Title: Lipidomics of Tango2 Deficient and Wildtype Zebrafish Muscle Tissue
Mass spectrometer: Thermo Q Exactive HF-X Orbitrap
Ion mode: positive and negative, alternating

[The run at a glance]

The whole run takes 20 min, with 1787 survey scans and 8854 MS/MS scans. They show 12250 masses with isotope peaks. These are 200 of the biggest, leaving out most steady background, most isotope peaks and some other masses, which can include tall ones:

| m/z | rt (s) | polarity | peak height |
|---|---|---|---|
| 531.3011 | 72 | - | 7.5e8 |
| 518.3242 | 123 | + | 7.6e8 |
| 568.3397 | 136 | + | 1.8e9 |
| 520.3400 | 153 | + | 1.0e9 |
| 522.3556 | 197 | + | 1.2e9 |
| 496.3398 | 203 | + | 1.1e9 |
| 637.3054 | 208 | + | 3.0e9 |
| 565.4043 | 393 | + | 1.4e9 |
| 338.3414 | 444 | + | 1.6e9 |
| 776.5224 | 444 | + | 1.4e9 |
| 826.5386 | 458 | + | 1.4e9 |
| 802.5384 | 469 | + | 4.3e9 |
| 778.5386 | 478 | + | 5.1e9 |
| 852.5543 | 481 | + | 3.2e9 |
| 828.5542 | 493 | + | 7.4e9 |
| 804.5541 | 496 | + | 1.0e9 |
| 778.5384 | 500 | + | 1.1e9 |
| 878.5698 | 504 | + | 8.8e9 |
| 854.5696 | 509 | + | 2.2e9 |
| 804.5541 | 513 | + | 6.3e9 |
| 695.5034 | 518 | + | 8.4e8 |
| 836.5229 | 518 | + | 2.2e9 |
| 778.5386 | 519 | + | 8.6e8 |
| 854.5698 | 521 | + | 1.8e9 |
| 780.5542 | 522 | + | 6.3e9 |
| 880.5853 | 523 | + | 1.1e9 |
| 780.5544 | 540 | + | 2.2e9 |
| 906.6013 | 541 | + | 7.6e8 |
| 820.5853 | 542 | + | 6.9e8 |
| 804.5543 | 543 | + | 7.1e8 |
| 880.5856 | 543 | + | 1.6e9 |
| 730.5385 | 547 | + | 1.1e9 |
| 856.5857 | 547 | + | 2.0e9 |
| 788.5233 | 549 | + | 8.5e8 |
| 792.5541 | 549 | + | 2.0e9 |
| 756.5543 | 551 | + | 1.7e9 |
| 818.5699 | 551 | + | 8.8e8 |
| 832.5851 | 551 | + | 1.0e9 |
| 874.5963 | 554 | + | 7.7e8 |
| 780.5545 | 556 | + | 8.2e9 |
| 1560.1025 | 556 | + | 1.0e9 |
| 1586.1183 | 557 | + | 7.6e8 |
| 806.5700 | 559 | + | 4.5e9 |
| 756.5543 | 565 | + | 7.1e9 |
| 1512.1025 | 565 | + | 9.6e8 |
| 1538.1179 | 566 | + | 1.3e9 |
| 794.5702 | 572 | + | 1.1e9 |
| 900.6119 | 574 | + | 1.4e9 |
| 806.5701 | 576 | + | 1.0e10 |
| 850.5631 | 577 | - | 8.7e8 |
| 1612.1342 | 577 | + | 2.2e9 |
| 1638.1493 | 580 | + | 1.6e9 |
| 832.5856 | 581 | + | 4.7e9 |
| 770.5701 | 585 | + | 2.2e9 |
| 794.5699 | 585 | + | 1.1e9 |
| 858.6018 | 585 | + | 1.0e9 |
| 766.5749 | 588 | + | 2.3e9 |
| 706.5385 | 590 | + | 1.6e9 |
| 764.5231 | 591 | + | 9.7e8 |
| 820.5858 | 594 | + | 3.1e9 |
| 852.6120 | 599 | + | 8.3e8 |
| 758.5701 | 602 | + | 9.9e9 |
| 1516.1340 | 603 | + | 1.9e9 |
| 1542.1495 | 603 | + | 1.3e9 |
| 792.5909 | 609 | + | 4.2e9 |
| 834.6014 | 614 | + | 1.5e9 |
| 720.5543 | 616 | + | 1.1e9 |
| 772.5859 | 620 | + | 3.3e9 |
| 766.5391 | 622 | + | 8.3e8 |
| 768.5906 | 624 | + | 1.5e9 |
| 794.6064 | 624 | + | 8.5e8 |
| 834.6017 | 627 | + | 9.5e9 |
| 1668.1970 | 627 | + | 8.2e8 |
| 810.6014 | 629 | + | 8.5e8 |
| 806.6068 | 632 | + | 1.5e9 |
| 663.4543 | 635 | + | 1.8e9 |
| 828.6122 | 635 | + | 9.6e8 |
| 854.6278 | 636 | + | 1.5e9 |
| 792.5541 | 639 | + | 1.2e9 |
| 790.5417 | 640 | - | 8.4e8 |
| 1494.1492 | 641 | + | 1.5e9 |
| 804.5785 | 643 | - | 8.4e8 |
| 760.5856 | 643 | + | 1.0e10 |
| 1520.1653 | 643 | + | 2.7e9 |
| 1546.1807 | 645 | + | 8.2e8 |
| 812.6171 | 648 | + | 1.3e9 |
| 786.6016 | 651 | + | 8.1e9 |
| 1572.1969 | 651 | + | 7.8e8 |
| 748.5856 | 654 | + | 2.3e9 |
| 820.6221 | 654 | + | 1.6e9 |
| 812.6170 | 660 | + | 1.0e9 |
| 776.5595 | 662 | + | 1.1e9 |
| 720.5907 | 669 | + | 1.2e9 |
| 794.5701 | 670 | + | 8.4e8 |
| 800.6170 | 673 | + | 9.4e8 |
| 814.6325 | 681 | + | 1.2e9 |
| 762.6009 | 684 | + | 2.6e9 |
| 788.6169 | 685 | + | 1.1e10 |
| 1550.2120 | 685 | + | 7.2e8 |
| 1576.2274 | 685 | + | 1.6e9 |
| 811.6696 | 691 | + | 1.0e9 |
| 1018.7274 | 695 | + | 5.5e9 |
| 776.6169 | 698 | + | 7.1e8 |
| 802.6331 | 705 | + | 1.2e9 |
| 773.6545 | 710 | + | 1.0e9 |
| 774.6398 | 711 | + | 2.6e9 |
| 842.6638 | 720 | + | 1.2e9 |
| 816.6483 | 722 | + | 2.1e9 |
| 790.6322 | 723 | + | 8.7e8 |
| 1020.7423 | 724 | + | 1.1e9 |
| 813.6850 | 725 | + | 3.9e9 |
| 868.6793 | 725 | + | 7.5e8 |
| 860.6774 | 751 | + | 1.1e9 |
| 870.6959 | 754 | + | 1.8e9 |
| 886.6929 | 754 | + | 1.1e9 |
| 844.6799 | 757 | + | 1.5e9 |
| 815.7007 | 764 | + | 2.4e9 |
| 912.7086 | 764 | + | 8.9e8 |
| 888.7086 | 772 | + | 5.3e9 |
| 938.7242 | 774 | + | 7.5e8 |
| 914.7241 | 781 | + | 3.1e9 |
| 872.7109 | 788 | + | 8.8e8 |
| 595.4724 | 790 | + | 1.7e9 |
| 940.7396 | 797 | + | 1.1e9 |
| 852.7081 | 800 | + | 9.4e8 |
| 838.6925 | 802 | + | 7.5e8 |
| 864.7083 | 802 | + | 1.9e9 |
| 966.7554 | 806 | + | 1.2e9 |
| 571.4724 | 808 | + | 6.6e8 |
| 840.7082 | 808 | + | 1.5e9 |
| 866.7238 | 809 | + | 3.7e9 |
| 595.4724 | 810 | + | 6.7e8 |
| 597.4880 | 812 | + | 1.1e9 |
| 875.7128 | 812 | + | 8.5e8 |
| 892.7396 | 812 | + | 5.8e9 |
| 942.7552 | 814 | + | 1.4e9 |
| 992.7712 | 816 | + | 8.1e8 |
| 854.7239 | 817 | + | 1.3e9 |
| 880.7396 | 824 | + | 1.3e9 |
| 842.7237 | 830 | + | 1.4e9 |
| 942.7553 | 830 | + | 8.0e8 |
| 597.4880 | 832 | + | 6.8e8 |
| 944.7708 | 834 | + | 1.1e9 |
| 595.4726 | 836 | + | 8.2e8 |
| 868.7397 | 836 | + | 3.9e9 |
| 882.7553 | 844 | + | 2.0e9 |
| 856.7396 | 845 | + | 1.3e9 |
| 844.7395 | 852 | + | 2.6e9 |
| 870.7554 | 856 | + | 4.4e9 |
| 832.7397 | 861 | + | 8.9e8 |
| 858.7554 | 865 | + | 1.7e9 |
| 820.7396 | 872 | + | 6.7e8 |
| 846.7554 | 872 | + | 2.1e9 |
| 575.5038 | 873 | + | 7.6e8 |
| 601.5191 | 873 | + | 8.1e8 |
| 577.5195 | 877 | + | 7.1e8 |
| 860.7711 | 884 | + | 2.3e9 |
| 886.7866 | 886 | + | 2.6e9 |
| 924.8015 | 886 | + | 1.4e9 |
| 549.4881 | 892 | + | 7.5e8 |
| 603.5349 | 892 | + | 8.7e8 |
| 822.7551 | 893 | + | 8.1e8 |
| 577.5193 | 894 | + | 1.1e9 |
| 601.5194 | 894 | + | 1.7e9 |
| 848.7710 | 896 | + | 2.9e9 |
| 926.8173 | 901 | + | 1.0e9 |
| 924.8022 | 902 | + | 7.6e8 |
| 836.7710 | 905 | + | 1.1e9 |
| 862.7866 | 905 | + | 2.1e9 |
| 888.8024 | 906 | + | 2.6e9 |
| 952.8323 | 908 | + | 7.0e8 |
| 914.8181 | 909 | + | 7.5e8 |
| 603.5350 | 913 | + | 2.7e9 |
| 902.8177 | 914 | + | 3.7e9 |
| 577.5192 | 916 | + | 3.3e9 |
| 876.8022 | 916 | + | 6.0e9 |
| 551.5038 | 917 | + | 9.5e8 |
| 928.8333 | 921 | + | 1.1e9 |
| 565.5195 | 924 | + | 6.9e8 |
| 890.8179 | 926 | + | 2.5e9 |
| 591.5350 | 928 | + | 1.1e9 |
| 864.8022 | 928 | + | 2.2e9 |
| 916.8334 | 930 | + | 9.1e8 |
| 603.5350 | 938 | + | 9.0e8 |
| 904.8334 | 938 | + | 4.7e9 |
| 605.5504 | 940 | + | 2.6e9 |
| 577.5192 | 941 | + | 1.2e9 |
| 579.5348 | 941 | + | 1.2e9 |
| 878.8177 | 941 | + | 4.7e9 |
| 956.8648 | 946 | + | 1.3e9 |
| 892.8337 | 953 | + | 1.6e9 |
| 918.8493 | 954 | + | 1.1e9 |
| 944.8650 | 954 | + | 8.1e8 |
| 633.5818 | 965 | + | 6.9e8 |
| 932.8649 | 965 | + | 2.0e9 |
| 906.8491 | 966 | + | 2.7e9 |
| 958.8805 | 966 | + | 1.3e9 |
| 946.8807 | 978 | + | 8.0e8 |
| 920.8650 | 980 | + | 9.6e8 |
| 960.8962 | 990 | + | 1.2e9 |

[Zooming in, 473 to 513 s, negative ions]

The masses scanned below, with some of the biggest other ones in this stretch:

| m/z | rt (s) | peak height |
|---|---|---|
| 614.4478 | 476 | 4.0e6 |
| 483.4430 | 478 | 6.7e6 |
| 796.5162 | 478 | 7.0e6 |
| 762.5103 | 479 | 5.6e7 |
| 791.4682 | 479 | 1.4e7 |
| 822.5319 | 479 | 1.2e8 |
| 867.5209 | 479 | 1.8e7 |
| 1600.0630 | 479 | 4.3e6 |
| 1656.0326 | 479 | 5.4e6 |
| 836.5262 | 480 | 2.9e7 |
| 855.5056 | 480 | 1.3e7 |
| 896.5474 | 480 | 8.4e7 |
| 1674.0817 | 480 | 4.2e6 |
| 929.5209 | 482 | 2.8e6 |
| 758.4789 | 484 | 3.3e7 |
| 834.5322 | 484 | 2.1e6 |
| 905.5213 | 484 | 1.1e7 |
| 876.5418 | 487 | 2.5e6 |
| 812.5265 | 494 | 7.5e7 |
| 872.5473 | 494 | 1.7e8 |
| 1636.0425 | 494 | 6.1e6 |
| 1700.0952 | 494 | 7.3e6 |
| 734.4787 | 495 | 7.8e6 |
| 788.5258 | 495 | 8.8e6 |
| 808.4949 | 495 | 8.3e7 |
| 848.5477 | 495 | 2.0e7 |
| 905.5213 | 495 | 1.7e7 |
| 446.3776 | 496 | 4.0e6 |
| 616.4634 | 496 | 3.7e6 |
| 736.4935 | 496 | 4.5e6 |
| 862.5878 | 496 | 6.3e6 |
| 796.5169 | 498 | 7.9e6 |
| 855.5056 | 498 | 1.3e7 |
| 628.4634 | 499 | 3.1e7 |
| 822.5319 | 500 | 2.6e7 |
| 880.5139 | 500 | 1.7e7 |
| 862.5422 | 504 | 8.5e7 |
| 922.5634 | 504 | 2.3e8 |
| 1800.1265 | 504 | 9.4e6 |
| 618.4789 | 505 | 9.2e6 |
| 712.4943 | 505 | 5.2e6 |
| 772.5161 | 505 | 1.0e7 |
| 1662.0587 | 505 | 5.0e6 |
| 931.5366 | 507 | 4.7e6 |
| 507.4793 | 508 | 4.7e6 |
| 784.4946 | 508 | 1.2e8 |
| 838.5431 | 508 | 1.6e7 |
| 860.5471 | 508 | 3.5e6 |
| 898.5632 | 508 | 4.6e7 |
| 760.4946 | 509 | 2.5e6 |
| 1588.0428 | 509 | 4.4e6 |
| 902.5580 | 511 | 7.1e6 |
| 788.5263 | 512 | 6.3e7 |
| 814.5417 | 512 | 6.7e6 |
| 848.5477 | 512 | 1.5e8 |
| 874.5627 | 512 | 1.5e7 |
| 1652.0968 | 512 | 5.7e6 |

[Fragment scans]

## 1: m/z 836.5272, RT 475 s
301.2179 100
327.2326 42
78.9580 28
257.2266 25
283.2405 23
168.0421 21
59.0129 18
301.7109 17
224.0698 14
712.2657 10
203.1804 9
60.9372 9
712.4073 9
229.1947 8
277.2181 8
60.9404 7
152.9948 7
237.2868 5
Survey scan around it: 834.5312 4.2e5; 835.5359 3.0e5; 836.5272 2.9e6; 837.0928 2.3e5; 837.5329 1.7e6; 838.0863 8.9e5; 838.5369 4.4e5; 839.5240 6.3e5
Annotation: Ion C49H75NO8P-, likely [M-H]- of C49H76NO8P; structure open. (p = 0.94). Likely class: Glycerophospholipids.
Peaks:
- m/z 327.2326 C15H36O5P-
- m/z 301.2179 C20H29O2-
- m/z 277.2181 C18H29O2-
- m/z 224.0698 C7H15NO5P-

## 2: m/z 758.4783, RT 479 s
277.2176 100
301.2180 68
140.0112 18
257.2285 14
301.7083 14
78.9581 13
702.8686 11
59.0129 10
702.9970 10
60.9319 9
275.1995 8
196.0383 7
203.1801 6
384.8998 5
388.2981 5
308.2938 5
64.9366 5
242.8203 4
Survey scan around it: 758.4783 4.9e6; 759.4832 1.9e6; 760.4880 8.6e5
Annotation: Best ion formula, uncertain: C41H70NNaO8P-.
Peaks:
- m/z 388.2981 C19H44NNaO3P-
- m/z 308.2938 C18H39NNaO-
- m/z 301.2180 C20H29O2-
- m/z 277.2176 C18H29O2-
- m/z 275.1995 C16H28NaO2-
- m/z 257.2285 C19H29-
- m/z 140.0112 C6H4O4-•

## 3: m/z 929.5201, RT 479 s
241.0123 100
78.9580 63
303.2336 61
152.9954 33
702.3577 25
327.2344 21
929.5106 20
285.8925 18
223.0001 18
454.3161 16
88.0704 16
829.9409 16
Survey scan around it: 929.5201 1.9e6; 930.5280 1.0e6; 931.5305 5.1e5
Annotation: Level 3: PI 20:4_22:6 | C51H79O13P | [M-H]-.
Peaks:
- m/z 702.3577 C38H55O10P-•
- m/z 327.2344 C22H31O2-
- m/z 303.2336 C20H31O2-
- m/z 241.0123 C6H10O8P-

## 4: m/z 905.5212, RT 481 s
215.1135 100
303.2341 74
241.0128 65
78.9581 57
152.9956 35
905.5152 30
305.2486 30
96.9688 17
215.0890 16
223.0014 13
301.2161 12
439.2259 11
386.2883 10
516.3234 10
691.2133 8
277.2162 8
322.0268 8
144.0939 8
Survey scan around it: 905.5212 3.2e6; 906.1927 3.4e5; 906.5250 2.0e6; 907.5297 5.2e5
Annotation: Lipid: PI 20:4_20:4 (C49H79O13P, [M-H]-).
Peaks:
- m/z 905.5152 C49H78O13P- precursor
- m/z 439.2259 C23H36O6P-
- m/z 303.2341 C20H31O2-
- m/z 241.0128 C6H10O8P-
- m/z 223.0014 C6H8O7P-
- m/z 152.9956 C3H6O5P-

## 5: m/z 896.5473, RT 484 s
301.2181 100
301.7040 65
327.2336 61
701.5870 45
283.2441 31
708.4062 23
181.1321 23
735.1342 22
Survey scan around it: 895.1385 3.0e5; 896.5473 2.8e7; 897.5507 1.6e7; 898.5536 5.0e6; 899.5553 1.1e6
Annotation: A weak lead: PC 42:11, C50H78NO8P, [M+HCOO]-. (p = 0.51).
Peaks:
- m/z 708.4062 C41H59NO7P-
- m/z 327.2336 C22H31O2-
- m/z 301.2181 C20H29O2-
- m/z 283.2441 C21H31-

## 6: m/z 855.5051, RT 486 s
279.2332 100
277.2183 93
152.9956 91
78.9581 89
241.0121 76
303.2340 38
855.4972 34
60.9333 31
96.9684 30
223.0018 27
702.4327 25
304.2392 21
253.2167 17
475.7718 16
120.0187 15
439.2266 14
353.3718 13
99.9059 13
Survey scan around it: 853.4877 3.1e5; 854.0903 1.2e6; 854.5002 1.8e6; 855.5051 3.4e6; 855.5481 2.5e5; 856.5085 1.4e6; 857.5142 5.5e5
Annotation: Lipid: PI 18:2_18:3 (C45H77O13P, [M-H]-).
Peaks:
- m/z 855.4972 C45H76O13P- precursor
- m/z 439.2266 C23H36O6P-
- m/z 303.2340 C20H31O2-
- m/z 279.2332 C18H31O2-
- m/z 277.2183 C18H29O2-
- m/z 241.0121 C6H10O8P-
- m/z 223.0018 C6H8O7P-
- m/z 152.9956 C3H6O5P-

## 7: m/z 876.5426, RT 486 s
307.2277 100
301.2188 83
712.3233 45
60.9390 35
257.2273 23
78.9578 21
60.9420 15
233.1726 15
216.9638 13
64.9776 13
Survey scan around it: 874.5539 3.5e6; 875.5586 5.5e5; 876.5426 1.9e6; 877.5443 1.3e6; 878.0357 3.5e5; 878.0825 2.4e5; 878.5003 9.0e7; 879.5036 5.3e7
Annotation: Best ion formula, uncertain: C48H79NO11P-. A better scan would help confirm this.

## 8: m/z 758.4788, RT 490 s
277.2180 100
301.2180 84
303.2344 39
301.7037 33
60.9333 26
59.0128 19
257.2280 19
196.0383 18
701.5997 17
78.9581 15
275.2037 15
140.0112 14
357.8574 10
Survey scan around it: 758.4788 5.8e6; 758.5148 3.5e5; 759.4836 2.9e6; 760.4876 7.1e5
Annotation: phosphatidylethanolamine; PE 18:3_20:5; C43H70NO8P; [M-H]-.
Peaks:
- m/z 303.2344 C20H31O2-
- m/z 301.2180 C20H29O2-
- m/z 277.2180 C18H29O2-
- m/z 275.2037 C18H27O2-
- m/z 257.2280 C19H29-
- m/z 196.0383 C5H11NO5P-
- m/z 140.0112 C6H4O4-•

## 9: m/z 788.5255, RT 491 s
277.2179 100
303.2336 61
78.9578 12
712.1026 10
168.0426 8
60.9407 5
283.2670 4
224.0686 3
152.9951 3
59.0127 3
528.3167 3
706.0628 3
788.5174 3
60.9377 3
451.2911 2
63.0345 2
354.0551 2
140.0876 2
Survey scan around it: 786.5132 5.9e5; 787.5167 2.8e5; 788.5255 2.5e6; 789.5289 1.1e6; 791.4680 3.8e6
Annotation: Best ion formula, uncertain: C45H75NO8P-. Another ion of the same compound would help confirm this. (p = 0.74).
Peaks:
- m/z 303.2336 C20H31O2-
- m/z 277.2179 C18H29O2-

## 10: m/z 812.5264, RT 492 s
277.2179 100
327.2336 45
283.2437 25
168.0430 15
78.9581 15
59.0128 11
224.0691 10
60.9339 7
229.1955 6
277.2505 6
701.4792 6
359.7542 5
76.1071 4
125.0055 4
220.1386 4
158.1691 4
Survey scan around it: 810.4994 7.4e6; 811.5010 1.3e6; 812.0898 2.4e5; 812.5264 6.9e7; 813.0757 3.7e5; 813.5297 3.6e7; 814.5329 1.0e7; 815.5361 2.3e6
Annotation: Ion C47H75NO8P-, likely [M-H]- of C47H76NO8P; structure open. (p = 0.97). Likely class: Glycerophospholipids.
Chance of each structure for C47H76NO8P [M-H]-:
- CCC=CCC=CCC=CCC=CCC=CCC=CCCC(=O)OC(COC(=O)CCCCCCCC=CCC=CCC=CCC)COP(=O)(O)OCCN(C)C 0.14
- CCC=CCC=CCC=CCC=CCC=CCC=CCCC(=O)OCC(COP(=O)(O)OCCN(C)C)OC(=O)CCCCCCCC=CCC=CCC=CCC 0.11
- none of these 0.75
Peaks:
- m/z 327.2336 C22H31O2-
- m/z 283.2437 C21H31-
- m/z 277.2179 C18H29O2-
- m/z 168.0430 C4H11NO4P-

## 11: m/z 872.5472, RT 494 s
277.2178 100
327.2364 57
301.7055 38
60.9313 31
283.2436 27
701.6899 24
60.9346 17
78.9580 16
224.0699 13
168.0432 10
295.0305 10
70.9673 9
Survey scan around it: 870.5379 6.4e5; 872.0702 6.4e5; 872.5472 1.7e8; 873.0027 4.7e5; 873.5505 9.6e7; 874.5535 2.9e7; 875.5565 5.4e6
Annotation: Best ion formula, uncertain: C49H79NO10P-. A better scan would help confirm this.

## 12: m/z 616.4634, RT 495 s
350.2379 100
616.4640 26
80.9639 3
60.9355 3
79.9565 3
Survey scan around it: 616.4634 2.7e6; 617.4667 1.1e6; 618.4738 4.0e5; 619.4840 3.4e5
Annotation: Candidate ion formulas, none certain: C34H66NO6S-, score 0.19. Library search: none.

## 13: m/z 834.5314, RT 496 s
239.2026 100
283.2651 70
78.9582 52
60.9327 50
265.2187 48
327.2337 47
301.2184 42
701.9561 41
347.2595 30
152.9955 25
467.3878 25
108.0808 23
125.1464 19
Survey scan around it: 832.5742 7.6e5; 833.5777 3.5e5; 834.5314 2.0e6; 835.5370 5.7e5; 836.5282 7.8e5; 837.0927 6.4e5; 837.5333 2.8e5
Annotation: Best ion formula, uncertain: C46H77NO10P-. A better scan would help confirm this. (p = 0.70).
Peaks:
- m/z 467.3878 C25H56O5P-
- m/z 347.2595 C22H35O3-
- m/z 327.2337 C22H31O2-
- m/z 301.2184 C20H29O2-
- m/z 283.2651 C18H35O2-
- m/z 265.2187 C17H29O2-
- m/z 239.2026 C15H27O2-
- m/z 152.9955 C3H6O5P-

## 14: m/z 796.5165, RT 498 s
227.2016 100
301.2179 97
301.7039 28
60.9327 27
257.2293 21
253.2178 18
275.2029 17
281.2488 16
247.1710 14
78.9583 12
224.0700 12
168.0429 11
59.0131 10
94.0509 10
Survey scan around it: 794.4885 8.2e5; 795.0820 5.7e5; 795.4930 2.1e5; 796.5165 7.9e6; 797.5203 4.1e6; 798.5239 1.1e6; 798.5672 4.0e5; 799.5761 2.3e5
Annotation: Best ion formula, uncertain: C43H75NO10P-. (p = 0.89). Likely class: Glycerophospholipids. A better scan would help confirm this.
Peaks:
- m/z 301.2179 C20H29O2-
- m/z 281.2488 C18H33O2-
- m/z 275.2029 C18H27O2-
- m/z 257.2293 C19H29-
- m/z 253.2178 C16H29O2-
- m/z 247.1710 C16H23O2-
- m/z 224.0700 C7H15NO5P-
- m/z 168.0429 C4H11NO4P-
- m/z 94.0509 C2H8NO3-
- m/z 59.0131 C2H3O2-

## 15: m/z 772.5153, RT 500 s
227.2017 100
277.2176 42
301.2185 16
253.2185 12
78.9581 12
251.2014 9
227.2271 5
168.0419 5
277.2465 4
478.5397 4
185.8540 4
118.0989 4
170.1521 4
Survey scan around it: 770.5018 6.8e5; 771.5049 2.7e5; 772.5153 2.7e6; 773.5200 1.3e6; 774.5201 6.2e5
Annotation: Best ion formula, uncertain: C41H75NO10P-. (p = 0.60).
Peaks:
- m/z 478.5397 C33H68N-
- m/z 301.2185 C20H29O2-
- m/z 277.2176 C18H29O2-
- m/z 253.2185 C16H29O2-
- m/z 227.2017 C14H27O2-

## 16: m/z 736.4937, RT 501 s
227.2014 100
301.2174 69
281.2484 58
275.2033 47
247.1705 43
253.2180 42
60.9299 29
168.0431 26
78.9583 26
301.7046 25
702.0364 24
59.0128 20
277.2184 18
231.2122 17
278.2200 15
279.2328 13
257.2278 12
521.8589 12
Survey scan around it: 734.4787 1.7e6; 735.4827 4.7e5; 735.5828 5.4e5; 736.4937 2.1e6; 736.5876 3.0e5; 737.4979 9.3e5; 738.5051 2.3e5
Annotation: Best ion formula, uncertain: C41H71NO8P-.

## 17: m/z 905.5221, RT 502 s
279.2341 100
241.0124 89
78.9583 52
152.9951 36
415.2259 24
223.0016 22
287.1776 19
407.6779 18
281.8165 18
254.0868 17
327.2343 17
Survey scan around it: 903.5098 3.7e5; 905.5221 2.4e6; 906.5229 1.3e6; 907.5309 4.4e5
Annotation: PI 18:2_22:6, C49H79O13P, [M-H]-; phosphatidylinositol by its class-specific fragments. Chain lengths come from the fragments; sn-positions and double-bond positions are open.
Peaks:
- m/z 415.2259 C21H36O6P-
- m/z 327.2343 C22H31O2-
- m/z 279.2341 C18H31O2-
- m/z 241.0124 C6H10O8P-
- m/z 223.0016 C6H8O7P-

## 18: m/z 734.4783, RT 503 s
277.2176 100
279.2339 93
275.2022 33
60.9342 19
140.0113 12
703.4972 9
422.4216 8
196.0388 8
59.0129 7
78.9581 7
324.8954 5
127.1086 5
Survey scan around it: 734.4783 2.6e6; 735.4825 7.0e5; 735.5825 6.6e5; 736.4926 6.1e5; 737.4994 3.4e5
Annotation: Fragments are those of a phosphatidylethanolamine. Mass fits PE 36:6, C41H70NO8P, as [M-H]-.
Peaks:
- m/z 279.2339 C18H31O2-
- m/z 277.2176 C18H29O2-
- m/z 275.2022 C18H27O2-
- m/z 196.0388 C5H11NO5P-
- m/z 140.0113 C6H4O4-•

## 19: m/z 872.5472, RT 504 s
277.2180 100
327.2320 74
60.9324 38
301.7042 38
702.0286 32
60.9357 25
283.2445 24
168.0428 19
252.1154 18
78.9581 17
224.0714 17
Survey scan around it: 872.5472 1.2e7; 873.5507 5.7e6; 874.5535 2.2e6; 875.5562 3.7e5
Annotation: Ion C49H79NO10P-, likely [M+HCOO]- of C48H78NO8P; structure open. (p = 0.92). Likely class: Glycerophospholipids.
Peaks:
- m/z 327.2320 C15H36O5P-
- m/z 283.2445 C21H31-
- m/z 277.2180 C18H29O2-
- m/z 168.0428 C8H8O4-•

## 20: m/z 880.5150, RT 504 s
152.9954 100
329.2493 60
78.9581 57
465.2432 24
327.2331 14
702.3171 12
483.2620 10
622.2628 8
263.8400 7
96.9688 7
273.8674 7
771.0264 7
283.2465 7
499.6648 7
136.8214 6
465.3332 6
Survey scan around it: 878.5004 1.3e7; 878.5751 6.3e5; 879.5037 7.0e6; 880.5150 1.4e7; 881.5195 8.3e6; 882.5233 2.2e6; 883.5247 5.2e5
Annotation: Composition C50H75NO10P-; not identified further.

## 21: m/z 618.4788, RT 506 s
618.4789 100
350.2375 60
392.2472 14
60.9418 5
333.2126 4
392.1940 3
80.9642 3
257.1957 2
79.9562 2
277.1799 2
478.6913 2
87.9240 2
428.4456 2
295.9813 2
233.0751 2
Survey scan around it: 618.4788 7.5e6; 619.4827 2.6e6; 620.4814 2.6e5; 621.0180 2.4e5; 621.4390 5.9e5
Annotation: Tentatively Sulfobacin A, CC(C)CCCCCCCCCCCC(O)CC(=O)NC(CS(=O)(=O)O)C(O)CCCCCCCCCCCC(C)C or a related isomer (C34H69NO6S, [M-H]-). (p = 0.61). Likely class: Fatty Acyls. A better scan would help confirm this.
Peaks:
- m/z 618.4789 C34H68NO6S- precursor
- m/z 350.2375 C17H36NO4S-
- m/z 333.2126 C17H33O4S-
- m/z 257.1957 C15H29OS-

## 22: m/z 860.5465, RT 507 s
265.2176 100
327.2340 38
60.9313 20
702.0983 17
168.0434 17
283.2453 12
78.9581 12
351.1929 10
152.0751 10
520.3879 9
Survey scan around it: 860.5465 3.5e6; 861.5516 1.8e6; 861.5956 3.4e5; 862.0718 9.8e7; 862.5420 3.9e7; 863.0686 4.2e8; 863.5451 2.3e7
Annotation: Best ion formula, uncertain: C48H79NO10P-. A better scan would help confirm this. (p = 0.72).
Peaks:
- m/z 327.2340 C22H31O2-
- m/z 283.2453 C21H31-
- m/z 265.2176 C17H29O2-
- m/z 168.0434 C4H11NO4P-

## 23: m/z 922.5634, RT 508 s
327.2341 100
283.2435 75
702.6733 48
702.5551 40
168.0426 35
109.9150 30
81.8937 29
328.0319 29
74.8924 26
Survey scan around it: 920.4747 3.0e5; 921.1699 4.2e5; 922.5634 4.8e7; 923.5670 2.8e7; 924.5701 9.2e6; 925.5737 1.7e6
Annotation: Likely the lipid PC 44:12 (C52H80NO8P, [M+HCOO]-). A better scan would help confirm this. (p = 0.81).
Peaks:
- m/z 327.2341 C22H31O2-
- m/z 283.2435 C21H31-
- m/z 168.0426 C8H8O4-•

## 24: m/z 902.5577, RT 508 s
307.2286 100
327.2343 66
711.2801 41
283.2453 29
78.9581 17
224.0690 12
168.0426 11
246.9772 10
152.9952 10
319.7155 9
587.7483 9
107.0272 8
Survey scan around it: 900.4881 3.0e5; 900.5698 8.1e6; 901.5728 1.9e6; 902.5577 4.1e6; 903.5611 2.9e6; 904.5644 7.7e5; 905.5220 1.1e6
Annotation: Ion C50H81NO11P-, likely [M-H]- of C50H82NO11P; structure open. A better scan would help confirm this. (p = 0.75).
Peaks:
- m/z 327.2343 C22H31O2-
- m/z 307.2286 C19H31O3-
- m/z 283.2453 C21H31-
- m/z 224.0690 C11H12O5-•
- m/z 168.0426 C8H8O4-•

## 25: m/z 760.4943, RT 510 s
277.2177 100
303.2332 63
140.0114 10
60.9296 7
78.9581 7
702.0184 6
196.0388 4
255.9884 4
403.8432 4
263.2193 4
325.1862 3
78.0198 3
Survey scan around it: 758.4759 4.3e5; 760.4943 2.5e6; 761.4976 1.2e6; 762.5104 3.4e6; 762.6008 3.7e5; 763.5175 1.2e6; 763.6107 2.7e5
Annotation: Fragments are those of a phosphatidylethanolamine. Mass fits PE 18:3_20:4, C43H72NO8P, as [M-H]-.
Peaks:
- m/z 303.2332 C20H31O2-
- m/z 277.2177 C18H29O2-
- m/z 196.0388 C5H11NO5P-
- m/z 140.0114 C6H4O4-•

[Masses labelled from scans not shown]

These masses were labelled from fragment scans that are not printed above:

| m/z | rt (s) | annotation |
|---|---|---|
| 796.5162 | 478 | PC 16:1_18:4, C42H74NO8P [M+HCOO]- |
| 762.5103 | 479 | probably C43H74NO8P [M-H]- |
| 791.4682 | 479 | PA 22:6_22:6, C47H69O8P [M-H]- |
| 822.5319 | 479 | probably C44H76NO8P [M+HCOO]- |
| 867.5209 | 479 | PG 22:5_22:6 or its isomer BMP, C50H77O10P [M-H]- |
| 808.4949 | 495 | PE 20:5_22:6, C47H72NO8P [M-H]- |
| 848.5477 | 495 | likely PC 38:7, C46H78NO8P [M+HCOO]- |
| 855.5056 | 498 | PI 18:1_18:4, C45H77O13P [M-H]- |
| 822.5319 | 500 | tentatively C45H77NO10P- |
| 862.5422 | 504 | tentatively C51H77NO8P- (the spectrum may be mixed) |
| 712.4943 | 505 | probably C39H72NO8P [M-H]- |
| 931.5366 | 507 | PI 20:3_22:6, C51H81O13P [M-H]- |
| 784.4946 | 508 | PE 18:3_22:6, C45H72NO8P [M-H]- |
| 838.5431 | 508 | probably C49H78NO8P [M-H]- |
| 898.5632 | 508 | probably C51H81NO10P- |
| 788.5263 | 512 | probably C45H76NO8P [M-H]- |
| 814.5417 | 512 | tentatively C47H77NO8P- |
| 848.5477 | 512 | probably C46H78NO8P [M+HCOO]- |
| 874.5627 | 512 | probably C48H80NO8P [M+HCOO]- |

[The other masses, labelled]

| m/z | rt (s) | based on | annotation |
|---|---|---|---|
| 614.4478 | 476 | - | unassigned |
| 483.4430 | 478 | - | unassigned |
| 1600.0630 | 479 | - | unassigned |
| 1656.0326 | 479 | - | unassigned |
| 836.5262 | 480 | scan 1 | probably C49H76NO8P [M-H]- |
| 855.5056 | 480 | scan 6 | PI 18:2_18:3, C45H77O13P [M-H]- |
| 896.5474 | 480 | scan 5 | tentatively PC 42:11, C50H78NO8P [M+HCOO]- |
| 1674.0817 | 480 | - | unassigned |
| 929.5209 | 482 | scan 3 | PI 20:4_22:6, C51H79O13P [M-H]- |
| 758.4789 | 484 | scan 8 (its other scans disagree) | PE 18:3_20:5, C43H70NO8P [M-H]- |
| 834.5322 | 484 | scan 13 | tentatively C46H77NO10P- |
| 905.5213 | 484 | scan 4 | PI 20:4_20:4, C49H79O13P [M-H]- |
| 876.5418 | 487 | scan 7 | tentatively C48H79NO11P- |
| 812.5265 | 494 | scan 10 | probably C47H76NO8P [M-H]- |
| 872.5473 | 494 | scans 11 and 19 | probably C48H78NO8P [M+HCOO]- |
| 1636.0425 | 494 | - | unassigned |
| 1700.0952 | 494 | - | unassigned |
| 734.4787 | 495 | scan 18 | PE 36:6, C41H70NO8P [M-H]- |
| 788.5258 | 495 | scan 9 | tentatively C45H75NO8P- |
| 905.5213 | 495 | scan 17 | PI 18:2_22:6, C49H79O13P [M-H]- |
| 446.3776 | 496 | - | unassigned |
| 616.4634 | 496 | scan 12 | unassigned |
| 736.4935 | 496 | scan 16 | tentatively C41H71NO8P- |
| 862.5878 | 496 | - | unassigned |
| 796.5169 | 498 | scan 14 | tentatively C43H75NO10P- |
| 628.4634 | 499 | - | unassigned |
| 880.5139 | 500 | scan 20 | probably C50H75NO10P- |
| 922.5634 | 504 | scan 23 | likely PC 44:12, C52H80NO8P [M+HCOO]- |
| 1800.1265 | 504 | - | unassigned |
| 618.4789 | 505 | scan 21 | tentatively Sulfobacin A or an isomer, C34H69NO6S [M-H]- |
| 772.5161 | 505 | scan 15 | tentatively C41H75NO10P- |
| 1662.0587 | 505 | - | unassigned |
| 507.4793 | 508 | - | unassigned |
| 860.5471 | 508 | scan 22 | tentatively C48H79NO10P- |
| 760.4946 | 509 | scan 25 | PE 18:3_20:4, C43H72NO8P [M-H]- |
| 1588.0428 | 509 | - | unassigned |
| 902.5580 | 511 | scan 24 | probably C50H82NO11P [M-H]- |
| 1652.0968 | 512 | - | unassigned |